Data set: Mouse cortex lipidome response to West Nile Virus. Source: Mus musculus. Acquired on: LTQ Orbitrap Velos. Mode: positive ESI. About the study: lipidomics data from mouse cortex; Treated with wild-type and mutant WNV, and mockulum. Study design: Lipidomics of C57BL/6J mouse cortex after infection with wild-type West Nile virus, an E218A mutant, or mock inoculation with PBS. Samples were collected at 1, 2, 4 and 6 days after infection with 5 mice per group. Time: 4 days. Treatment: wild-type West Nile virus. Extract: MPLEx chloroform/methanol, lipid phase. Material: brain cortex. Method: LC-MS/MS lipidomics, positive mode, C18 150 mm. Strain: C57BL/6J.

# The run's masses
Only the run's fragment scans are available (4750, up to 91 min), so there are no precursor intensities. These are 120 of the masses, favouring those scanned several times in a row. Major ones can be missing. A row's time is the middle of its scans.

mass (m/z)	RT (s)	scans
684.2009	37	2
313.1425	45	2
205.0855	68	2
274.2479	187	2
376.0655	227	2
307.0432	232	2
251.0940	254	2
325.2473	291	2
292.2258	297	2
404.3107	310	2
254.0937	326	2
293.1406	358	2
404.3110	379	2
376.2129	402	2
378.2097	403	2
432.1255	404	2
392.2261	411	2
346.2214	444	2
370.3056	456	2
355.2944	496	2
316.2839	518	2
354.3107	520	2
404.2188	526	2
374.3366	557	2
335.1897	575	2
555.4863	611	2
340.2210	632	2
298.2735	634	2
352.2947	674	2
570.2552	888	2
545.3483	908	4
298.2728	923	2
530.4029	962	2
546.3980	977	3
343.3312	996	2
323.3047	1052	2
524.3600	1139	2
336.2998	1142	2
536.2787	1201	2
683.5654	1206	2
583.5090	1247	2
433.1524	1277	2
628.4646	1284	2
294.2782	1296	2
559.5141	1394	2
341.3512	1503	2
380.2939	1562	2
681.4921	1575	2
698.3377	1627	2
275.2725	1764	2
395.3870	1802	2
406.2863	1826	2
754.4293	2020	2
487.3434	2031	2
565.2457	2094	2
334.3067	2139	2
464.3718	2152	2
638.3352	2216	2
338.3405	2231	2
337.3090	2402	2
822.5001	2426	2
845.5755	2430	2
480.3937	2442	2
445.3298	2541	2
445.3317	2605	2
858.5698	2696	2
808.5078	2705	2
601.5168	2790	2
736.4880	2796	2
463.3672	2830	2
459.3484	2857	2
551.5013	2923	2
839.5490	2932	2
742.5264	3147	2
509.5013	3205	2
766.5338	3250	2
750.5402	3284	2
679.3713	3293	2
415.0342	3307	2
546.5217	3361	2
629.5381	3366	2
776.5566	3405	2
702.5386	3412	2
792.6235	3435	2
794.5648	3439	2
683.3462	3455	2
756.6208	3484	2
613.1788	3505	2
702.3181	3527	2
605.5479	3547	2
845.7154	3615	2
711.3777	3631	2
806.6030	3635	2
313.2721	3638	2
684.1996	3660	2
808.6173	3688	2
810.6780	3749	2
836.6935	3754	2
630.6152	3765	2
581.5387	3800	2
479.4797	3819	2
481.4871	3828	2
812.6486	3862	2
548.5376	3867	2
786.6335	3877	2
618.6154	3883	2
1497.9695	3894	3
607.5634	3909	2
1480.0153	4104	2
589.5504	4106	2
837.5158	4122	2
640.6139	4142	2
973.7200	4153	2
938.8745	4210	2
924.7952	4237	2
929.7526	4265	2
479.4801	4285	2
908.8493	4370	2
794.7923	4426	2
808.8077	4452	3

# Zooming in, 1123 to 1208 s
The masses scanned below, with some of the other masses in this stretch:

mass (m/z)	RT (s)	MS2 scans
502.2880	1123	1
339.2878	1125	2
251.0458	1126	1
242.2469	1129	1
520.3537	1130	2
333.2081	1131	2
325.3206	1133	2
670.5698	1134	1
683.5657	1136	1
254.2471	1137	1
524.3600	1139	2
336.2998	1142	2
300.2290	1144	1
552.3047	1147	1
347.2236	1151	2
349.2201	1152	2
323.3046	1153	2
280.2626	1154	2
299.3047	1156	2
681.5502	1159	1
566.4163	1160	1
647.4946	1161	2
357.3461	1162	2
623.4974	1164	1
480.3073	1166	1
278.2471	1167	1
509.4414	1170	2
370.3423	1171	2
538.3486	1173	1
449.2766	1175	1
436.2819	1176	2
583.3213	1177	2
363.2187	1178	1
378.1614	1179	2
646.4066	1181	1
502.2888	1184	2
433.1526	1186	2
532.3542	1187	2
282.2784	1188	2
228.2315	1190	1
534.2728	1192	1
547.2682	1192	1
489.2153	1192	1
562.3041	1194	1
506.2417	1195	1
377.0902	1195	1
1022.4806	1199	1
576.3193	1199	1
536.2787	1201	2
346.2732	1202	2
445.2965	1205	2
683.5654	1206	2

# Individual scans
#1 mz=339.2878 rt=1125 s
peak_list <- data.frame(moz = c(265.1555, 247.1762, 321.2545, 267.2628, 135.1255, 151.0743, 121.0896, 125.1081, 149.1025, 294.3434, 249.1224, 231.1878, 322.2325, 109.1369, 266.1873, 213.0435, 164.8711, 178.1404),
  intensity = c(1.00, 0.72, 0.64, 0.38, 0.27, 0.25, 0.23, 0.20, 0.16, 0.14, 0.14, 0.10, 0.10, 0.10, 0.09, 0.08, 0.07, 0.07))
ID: Ion formula C21H39O3+; adduct and structure open. This scan alone may not settle the call. Some main peaks are unassigned, so the spectrum may be mixed.

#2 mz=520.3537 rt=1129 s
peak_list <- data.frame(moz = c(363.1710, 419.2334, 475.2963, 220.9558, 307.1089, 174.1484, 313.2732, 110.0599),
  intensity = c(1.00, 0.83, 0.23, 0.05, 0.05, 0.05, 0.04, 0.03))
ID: [M+NH4]+ of C30H47O4P; best candidate, uncertain: bis(2,4-ditert-butylphenyl) ethyl phosphate, CCOP(=O)(Oc1ccc(C(C)(C)C)cc1C(C)(C)C)Oc1ccc(C(C)(C)C)cc1C(C)(C)C. Estimated probability 0.62.
Assigned peaks:
307.1089 = C16H20O4P+
363.1710 = C20H28O4P+
419.2334 = C24H36O4P+
475.2963 = C28H44O4P+ (loss of C2H7N)
Candidates for C30H47O4P [M+NH4]+, with the chance of each:
bis(2,4-ditert-butylphenyl) ethyl phosphate, CCOP(=O)(Oc1ccc(C(C)(C)C)cc1C(C)(C)C)Oc1ccc(C(C)(C)C)cc1C(C)(C)C, p=62%
something else, p=38%

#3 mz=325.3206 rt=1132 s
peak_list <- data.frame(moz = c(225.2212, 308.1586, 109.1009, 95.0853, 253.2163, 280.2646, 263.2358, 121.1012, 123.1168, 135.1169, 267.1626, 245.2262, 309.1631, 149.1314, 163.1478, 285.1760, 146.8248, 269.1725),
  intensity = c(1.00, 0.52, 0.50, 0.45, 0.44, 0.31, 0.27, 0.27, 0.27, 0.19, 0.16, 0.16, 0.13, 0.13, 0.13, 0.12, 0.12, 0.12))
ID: Precursor loses C2H7N to 280.2646. Small ions: 123.1168 C9H15+, 121.1012 C9H13+, 109.1009 C8H13+, 95.0853 C7H11+.

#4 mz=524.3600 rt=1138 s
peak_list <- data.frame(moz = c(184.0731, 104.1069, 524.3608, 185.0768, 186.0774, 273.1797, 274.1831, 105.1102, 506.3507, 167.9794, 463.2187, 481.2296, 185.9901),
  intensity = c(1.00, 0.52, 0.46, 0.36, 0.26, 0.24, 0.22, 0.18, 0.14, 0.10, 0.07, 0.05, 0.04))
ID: Best ion formula, uncertain: C26H53NO7P+. The selected precursor is its M+2 isotope peak. Estimated probability 0.75.

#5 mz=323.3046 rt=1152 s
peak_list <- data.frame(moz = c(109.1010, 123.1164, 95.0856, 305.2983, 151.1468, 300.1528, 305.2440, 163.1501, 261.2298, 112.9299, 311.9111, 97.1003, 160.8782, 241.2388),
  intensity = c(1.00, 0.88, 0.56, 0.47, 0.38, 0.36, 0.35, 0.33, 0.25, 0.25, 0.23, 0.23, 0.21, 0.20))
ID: Ion formula C20H39N2O+; adduct and structure open. Estimated probability 0.94.
Assigned peaks:
95.0856 = C7H11+
97.1003 = C7H13+
109.1010 = C8H13+
123.1164 = C9H15+

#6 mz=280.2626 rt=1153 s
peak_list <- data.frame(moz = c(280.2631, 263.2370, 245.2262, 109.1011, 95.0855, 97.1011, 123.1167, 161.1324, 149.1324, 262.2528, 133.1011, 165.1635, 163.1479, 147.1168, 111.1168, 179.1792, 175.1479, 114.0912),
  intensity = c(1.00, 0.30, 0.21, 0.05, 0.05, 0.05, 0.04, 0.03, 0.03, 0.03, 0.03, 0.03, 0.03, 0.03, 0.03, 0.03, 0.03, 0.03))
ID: Probably FA 18:2 amide, C18H33NO, as [M+H]+. Estimated probability 0.75.
Assigned peaks:
95.0855 = C7H11+
97.1011 = C7H13+
109.1011 = C8H13+
111.1168 = C8H15+
114.0912 = C6H12NO+
123.1167 = C9H15+
133.1011 = C10H13+
147.1168 = C11H15+
149.1324 = C11H17+
163.1479 = C12H19+
165.1635 = C12H21+
179.1792 = C13H23+
245.2262 = C18H29+ (loss of H2O + NH3)
262.2528 = C18H32N+ (loss of H2O)
263.2370 = C18H31O+ (loss of NH3)
280.2631 = C18H34NO+ precursor

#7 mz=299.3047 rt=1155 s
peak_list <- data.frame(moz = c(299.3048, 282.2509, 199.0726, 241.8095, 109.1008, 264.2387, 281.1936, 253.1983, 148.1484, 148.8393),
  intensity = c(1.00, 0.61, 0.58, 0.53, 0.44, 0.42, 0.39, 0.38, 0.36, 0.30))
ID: Best ion formula, uncertain: C18H39N2O+. This scan alone may not settle the call.

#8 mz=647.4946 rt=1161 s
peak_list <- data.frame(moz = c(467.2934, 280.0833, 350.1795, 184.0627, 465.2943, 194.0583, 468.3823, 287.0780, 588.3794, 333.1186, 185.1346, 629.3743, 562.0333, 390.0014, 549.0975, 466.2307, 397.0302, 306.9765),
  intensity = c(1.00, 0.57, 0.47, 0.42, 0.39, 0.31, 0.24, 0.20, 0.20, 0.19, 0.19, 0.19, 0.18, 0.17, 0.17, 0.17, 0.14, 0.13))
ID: Best ion formula, uncertain: C36H68N2NaO6+. This scan alone may not settle the call.

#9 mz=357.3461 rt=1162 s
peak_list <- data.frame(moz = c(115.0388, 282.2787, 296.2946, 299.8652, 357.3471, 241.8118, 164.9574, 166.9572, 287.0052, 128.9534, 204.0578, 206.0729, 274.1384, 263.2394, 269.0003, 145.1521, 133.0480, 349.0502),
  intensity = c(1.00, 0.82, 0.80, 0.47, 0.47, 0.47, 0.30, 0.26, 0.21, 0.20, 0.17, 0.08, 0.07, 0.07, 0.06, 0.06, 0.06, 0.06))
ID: Best ion formula, uncertain: C21H45N2O2+. This scan alone may not settle the call.

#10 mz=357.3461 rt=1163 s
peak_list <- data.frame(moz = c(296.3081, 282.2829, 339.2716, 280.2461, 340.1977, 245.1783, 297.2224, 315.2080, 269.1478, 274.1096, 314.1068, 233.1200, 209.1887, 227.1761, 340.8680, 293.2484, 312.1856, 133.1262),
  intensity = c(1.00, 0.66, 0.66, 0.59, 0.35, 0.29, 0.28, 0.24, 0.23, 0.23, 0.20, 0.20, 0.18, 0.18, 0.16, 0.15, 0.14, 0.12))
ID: Best ion formula, uncertain: C21H45N2O2+. This scan alone may not settle the call. Some main peaks are unassigned, so the spectrum may be mixed.

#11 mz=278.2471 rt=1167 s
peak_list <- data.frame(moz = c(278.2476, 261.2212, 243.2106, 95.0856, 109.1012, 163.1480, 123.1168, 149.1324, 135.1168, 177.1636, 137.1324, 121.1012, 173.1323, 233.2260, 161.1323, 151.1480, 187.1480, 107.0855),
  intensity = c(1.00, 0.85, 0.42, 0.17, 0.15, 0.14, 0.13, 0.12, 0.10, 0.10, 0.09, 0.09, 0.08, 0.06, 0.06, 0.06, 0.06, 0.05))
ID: Ion formula C18H32NO+; adduct and structure open. Estimated probability 0.98.
Assigned peaks:
95.0856 = C7H11+
107.0855 = C8H11+
109.1012 = C8H13+
121.1012 = C9H13+
123.1168 = C9H15+
135.1168 = C10H15+
137.1324 = C10H17+
149.1324 = C11H17+
151.1480 = C11H19+
161.1323 = C12H17+
163.1480 = C12H19+
177.1636 = C13H21+
233.2260 = C17H29+ (loss of CH3NO)
243.2106 = C18H27+ (loss of H2O + NH3)
261.2212 = C18H29O+ (loss of NH3)
278.2476 = C18H32NO+ precursor

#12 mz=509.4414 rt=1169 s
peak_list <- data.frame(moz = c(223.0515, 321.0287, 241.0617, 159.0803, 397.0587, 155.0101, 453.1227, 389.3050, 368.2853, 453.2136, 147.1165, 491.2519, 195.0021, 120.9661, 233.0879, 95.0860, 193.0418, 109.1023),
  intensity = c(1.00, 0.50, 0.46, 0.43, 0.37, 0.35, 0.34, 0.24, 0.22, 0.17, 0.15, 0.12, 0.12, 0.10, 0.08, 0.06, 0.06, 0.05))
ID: Small ions: 147.1165 C11H15+, 95.0860 C7H11+.

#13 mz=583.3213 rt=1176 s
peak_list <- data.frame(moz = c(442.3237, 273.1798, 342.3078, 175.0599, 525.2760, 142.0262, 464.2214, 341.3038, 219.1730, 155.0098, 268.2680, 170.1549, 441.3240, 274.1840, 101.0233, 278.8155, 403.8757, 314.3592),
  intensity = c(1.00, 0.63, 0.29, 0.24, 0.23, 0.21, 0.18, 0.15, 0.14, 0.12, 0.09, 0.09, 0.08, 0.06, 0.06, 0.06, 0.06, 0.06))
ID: Ion C27H52O11P+, likely [M+H]+ of C27H51O11P; structure open.

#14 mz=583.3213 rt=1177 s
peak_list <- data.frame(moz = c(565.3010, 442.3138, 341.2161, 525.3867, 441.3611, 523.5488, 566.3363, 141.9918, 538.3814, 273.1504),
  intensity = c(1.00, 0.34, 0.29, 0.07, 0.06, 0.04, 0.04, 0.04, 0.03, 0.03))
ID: Best ion formula, uncertain: C27H52O11P+. This scan alone may not settle the call. Some main peaks are unassigned, so the spectrum may be mixed.

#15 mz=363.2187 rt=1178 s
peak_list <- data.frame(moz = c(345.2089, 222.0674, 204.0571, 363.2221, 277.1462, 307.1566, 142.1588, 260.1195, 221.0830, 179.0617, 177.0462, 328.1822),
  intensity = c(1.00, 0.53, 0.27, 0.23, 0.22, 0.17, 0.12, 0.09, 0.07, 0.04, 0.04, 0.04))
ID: Ion C21H32ClN2O+, likely [M+H]+ of C21H31ClN2O; structure open. Estimated probability 0.76.
Assigned peaks:
142.1588 = C9H20N+
177.0462 = C11H10Cl+
179.0617 = C11H12Cl+
204.0571 = C12H11ClN+
221.0830 = C12H14ClN2+
222.0674 = C12H13ClNO+
260.1195 = C16H19ClN+
277.1462 = C16H22ClN2+ (loss of C5H10O)
307.1566 = C17H24ClN2O+ (loss of C4H8)
345.2089 = C21H30ClN2+ (loss of H2O)
363.2221 = C21H32ClN2O+ precursor

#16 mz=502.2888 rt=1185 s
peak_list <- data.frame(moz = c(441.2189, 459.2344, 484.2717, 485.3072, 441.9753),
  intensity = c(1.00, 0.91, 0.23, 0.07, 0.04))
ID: Ion formula C23H46NNaO7P+; adduct and structure open. This scan alone may not settle the call.

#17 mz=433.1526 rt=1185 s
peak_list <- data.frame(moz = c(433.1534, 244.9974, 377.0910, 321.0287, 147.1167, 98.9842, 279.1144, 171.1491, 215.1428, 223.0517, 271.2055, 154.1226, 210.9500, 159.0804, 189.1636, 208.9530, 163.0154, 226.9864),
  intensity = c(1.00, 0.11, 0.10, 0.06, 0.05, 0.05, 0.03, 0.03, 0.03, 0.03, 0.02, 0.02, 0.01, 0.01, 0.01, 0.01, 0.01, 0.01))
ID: Precursor loses C4H8 to 377.0910. Small ions: 171.1491 C9H19N2O+, 154.1226 C9H16NO+, 147.1167 C11H15+.

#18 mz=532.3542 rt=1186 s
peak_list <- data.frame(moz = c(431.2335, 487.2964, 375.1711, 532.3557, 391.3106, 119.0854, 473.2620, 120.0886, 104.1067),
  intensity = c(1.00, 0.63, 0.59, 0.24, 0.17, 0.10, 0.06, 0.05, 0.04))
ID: Precursor loses C2H7N to 487.2964. Small ions: 119.0854 C9H11+.

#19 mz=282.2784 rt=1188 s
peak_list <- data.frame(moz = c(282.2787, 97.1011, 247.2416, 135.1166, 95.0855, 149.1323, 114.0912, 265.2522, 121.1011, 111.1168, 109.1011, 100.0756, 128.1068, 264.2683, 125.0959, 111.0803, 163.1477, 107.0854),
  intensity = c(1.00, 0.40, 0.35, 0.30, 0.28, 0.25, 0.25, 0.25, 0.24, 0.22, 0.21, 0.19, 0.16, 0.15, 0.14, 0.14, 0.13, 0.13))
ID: A weak lead: FA 18:1 amide, C18H35NO, [M+H]+. Estimated probability 0.51.
Assigned peaks:
95.0855 = C7H11+
97.1011 = C7H13+
100.0756 = C5H10NO+
107.0854 = C8H11+
109.1011 = C8H13+
111.0803 = C7H11O+
111.1168 = C8H15+
114.0912 = C6H12NO+
121.1011 = C9H13+
125.0959 = C8H13O+
128.1068 = C7H14NO+
135.1166 = C10H15+
149.1323 = C11H17+
247.2416 = C18H31+ (loss of H2O + NH3)
264.2683 = C18H34N+ (loss of H2O)
265.2522 = C18H33O+ (loss of NH3)
282.2787 = C18H36NO+ precursor

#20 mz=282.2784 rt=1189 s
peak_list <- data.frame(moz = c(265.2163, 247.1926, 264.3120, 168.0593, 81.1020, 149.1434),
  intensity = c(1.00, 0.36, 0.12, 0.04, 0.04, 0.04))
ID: Best ion formula, uncertain: C18H36NO+. This scan alone may not settle the call. Some main peaks are unassigned, so the spectrum may be mixed.

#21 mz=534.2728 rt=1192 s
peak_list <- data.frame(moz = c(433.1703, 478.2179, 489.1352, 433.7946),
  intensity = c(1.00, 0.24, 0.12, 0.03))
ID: Best ion formula, uncertain: C34H36N3O3+. This scan alone may not settle the call.

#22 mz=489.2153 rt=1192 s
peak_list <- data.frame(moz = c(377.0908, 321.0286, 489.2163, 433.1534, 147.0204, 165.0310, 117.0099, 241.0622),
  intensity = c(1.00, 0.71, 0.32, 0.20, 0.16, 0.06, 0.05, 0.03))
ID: Precursor loses C4H8 to 433.1534. Candidate ion formulas, none certain: C23H39O7P2+ 0.30.

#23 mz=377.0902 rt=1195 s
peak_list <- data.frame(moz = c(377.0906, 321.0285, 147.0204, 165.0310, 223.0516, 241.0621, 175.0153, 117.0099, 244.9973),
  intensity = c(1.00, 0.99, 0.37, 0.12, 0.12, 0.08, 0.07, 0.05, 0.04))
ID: Reads as metal adduct ion. Estimated probability 0.66.

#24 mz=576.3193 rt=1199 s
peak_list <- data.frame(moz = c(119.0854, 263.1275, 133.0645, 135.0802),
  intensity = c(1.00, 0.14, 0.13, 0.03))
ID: Small ions: 119.0854 C9H11+. Candidate ion formulas, none certain: C24H50NO14+ 0.40.

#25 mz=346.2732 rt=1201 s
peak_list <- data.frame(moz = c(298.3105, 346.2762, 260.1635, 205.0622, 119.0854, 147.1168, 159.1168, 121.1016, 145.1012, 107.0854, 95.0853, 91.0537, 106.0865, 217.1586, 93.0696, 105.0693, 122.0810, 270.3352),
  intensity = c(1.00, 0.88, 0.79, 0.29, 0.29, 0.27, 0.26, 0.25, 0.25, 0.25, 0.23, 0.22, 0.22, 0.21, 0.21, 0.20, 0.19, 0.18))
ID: Best ion formula, uncertain: C22H36NO2+. Estimated probability 0.72.
Assigned peaks:
91.0537 = C7H7+
93.0696 = C7H9+
95.0853 = C7H11+
105.0693 = C8H9+
106.0865 = C4H12NO2+
107.0854 = C8H11+
119.0854 = C9H11+
121.1016 = C9H13+
145.1012 = C11H13+
147.1168 = C11H15+
159.1168 = C12H15+
217.1586 = C15H21O+
260.1635 = C16H22NO2+ (loss of C6H14)
346.2762 = C22H36NO2+ precursor

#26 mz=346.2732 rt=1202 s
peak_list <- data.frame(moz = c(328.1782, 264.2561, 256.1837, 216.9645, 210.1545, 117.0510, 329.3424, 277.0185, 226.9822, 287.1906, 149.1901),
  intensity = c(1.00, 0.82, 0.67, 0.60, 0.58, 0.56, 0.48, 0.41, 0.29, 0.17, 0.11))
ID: Best ion formula, uncertain: C22H36NO2+.

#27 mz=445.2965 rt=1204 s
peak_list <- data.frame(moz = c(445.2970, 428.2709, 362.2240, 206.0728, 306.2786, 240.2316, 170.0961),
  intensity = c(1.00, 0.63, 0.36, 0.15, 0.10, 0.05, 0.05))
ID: Precursor loses NH3 to 428.2709. Candidate ion formulas, none certain: C27H42ClN2O+ 0.61; C25H41N4OS+ 0.23. The first would be C27H41ClN2O as [M+H]+. Assuming C27H42ClN2O+: assigned product ions: 428.2709 C27H39ClNO+, 362.2240 C22H33ClNO+, 306.2786 C20H36NO+, 240.2316 C15H30NO+, 206.0728 C12H13ClN+, 170.0961 C12H12N+.

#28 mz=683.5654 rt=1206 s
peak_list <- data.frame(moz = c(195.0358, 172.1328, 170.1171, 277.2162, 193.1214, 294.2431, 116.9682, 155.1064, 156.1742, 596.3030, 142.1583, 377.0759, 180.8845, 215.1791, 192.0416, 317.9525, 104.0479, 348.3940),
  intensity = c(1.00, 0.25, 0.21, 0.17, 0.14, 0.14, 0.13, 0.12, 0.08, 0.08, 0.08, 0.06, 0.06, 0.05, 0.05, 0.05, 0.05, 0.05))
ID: Small ions: 156.1742 C10H22N+, 155.1064 C9H15O2+, 142.1583 C9H20N+.

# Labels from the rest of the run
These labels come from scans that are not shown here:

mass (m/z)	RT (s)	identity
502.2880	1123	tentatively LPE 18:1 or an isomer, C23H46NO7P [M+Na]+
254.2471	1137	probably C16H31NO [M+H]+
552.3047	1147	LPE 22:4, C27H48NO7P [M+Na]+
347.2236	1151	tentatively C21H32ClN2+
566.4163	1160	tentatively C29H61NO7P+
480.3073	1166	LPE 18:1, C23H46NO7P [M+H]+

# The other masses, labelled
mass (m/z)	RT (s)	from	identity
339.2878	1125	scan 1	probably C21H39O3+ (the spectrum may be mixed)
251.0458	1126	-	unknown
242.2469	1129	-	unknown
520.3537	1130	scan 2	tentatively bis(2,4-ditert-butylphenyl) ethyl phosphate, C30H47O4P [M+NH4]+, usually a lab contaminant
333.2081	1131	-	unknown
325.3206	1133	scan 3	unknown
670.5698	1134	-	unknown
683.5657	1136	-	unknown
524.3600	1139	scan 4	perhaps an isotope peak of C26H53NO7P+
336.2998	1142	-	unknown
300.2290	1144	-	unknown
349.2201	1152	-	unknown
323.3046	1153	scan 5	C20H39N2O+
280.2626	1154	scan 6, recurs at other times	likely FA 18:2 amide, C18H33NO [M+H]+ (perhaps background, or a peak's tail)
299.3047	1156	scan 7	tentatively C18H39N2O+
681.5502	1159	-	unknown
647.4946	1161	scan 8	tentatively C36H68N2NaO6+
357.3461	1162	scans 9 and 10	tentatively C21H45N2O2+
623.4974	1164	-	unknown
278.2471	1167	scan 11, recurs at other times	C18H32NO+ (perhaps background, or a peak's tail)
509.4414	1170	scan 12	unknown
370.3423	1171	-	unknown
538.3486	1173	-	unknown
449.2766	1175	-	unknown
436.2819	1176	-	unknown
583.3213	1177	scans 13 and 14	probably C27H51O11P [M+H]+
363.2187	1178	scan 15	probably C21H31ClN2O [M+H]+
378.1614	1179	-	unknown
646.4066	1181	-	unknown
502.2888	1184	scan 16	probably C23H46NNaO7P+
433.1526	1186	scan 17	unknown
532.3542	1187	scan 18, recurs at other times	unknown (perhaps background, or a peak's tail)
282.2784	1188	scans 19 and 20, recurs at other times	tentatively FA 18:1 amide, C18H35NO [M+H]+, usually a lab contaminant (perhaps background, or a peak's tail)
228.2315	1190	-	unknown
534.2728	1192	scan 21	tentatively C34H36N3O3+
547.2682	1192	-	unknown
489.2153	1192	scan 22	unknown
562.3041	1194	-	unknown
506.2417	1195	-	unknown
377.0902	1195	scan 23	probably a metal adduct ion
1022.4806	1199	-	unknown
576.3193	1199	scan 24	unknown
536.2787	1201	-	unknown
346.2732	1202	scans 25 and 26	tentatively C22H36NO2+
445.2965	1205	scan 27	unknown
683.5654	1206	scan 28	unknown